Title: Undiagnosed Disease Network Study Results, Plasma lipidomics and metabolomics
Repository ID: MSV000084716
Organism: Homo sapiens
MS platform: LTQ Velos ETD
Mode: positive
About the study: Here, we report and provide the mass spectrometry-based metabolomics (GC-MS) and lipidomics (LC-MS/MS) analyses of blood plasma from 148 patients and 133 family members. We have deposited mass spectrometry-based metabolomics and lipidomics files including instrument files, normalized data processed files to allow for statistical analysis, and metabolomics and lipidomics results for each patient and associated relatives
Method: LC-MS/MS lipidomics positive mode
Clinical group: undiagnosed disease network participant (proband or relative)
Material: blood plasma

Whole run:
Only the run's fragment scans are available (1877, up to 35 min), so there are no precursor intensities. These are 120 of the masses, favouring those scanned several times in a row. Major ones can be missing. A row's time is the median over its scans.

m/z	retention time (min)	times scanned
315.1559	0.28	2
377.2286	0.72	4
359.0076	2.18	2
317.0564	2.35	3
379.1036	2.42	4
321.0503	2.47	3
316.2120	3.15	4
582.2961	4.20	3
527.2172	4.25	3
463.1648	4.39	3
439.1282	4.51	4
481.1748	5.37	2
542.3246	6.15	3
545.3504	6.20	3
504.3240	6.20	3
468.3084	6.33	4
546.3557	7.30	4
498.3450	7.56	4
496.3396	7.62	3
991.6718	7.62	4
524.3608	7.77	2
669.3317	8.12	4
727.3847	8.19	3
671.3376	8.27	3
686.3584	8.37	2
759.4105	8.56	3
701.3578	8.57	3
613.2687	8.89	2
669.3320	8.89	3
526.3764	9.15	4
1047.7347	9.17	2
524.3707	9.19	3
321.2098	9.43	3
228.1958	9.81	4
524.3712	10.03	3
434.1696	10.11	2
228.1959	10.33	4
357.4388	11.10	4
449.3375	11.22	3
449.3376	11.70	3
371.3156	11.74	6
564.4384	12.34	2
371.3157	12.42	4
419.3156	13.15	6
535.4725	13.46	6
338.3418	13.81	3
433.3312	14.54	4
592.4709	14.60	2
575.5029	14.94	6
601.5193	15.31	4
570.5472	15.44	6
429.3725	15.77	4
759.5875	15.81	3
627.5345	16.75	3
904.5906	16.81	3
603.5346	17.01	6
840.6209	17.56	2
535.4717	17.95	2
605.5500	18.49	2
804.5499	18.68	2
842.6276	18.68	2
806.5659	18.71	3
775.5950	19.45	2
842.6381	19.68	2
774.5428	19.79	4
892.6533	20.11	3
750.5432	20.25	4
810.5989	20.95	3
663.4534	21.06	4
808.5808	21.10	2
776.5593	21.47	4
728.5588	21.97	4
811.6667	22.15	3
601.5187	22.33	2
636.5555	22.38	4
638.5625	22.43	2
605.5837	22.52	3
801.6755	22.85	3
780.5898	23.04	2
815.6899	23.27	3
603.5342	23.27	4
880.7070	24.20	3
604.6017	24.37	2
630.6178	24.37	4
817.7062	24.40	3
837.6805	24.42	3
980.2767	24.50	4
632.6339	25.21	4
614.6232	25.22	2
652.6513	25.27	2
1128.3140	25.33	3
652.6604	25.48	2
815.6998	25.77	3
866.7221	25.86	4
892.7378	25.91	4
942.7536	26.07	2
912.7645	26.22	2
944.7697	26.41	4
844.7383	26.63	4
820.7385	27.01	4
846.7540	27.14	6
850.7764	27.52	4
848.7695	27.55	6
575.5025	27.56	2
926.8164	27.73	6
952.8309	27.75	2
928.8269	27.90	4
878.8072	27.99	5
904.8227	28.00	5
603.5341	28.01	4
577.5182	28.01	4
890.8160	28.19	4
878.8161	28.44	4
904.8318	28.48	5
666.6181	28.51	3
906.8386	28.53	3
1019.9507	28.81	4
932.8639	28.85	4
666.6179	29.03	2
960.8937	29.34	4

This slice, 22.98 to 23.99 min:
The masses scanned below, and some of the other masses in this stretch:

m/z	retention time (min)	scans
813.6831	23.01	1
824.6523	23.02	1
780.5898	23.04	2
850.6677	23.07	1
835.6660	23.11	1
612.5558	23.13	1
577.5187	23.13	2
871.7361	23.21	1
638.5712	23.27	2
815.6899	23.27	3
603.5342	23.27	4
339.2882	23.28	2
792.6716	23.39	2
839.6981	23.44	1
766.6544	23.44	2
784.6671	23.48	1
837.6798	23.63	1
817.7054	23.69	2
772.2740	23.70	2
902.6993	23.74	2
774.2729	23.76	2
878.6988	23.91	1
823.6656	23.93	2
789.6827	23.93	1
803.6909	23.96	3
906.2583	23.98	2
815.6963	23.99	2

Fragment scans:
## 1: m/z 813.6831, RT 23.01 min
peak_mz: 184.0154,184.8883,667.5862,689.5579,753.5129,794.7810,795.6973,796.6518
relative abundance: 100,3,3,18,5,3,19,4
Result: Tentative composition C47H94N2O6P+. A better scan would help confirm this.
Peaks:
- 184.0154 C7H7NO3P+
- 689.5579 C38H78N2O6P+ (loss of C9H16)

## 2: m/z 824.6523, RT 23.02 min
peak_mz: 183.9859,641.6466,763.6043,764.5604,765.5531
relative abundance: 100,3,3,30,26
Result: Tentative composition C48H91NO7P+. A better scan would help confirm this.

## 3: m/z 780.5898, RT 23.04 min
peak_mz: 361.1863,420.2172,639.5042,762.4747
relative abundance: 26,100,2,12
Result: The ion is C45H83NO7P+. A better scan would help confirm this.

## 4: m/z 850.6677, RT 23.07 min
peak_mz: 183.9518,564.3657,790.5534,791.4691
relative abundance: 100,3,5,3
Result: Tentative composition C50H93NO7P+. A better scan would help confirm this. Some main peaks are unassigned, so the spectrum may be mixed.

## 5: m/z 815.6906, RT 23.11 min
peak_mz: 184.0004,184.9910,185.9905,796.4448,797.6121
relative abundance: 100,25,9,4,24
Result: Tentatively the lipid SM 42:2;O2 (C47H93N2O6P, [M+H]+). The selected precursor is its M+2 isotope peak.

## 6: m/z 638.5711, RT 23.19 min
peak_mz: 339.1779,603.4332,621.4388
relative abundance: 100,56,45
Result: The ion is C39H76NO5+. A better scan would help confirm this. Some main peaks are unassigned, so the spectrum may be mixed.

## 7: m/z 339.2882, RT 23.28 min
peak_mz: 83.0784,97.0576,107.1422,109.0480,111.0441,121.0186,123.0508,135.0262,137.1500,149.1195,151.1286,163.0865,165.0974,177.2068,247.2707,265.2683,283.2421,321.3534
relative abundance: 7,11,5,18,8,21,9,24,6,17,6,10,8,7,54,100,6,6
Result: The ion is C21H39O3+. A better scan would help confirm this. Some main peaks are unassigned, so the spectrum may be mixed.

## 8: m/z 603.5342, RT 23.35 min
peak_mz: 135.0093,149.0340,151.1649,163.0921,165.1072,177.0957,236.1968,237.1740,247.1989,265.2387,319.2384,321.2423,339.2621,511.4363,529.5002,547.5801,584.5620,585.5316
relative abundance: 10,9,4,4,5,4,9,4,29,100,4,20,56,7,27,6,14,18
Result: Tentative composition C39H71O4+. A better scan would help confirm this. Some main peaks are unassigned, so the spectrum may be mixed.

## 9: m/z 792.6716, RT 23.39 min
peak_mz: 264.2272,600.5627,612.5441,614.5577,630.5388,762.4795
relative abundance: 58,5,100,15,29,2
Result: Tentative composition C48H90NO7+. A better scan would help confirm this.

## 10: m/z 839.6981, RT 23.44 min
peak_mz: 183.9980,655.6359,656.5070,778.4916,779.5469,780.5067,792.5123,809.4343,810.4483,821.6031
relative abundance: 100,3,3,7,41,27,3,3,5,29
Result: Tentative composition C49H96N2O6P+. A better scan would help confirm this. Some main peaks are unassigned, so the spectrum may be mixed.

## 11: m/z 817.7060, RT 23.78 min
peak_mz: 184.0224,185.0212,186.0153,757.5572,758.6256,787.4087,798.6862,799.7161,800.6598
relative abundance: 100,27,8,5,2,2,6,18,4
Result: Tentative composition C47H96N2O6P+. The selected precursor is its M+2 isotope peak.

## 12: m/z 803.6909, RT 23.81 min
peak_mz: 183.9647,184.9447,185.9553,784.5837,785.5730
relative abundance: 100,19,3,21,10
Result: Tentative composition C46H94N2O6P+. The selected precursor is its M+2 isotope peak.

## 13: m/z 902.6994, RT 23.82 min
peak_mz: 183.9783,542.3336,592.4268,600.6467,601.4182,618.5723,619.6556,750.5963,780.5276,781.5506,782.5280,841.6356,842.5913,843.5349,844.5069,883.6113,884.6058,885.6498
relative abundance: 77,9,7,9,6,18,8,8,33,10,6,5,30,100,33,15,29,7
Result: Tentative composition C54H97NO7P+. A better scan would help confirm this.

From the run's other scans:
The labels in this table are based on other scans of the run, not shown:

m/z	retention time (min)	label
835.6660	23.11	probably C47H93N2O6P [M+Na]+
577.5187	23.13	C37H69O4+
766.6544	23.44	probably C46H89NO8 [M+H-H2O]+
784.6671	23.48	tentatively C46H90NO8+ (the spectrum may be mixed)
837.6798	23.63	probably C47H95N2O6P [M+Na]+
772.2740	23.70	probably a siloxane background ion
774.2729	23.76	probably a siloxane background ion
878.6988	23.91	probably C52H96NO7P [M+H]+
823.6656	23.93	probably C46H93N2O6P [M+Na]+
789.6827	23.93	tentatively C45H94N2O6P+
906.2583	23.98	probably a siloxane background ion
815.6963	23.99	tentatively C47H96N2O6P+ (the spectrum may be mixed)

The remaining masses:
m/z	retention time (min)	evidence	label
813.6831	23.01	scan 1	tentatively C47H94N2O6P+
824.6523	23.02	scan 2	tentatively C48H91NO7P+
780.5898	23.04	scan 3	probably C45H83NO7P+
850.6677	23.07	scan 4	tentatively C50H93NO7P+ (the spectrum may be mixed)
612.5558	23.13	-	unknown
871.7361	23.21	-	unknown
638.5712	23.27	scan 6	probably C39H76NO5+ (the spectrum may be mixed)
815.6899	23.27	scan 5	perhaps an isotope peak of C47H94N2O6P+
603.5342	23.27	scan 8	tentatively C39H71O4+ (the spectrum may be mixed)
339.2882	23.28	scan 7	probably C21H39O3+ (the spectrum may be mixed)
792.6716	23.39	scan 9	tentatively C48H90NO7+
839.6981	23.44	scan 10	tentatively C49H96N2O6P+ (the spectrum may be mixed)
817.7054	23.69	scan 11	perhaps an isotope peak of C47H96N2O6P+
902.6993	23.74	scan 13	tentatively C54H97NO7P+
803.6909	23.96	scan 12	perhaps an isotope peak of C46H94N2O6P+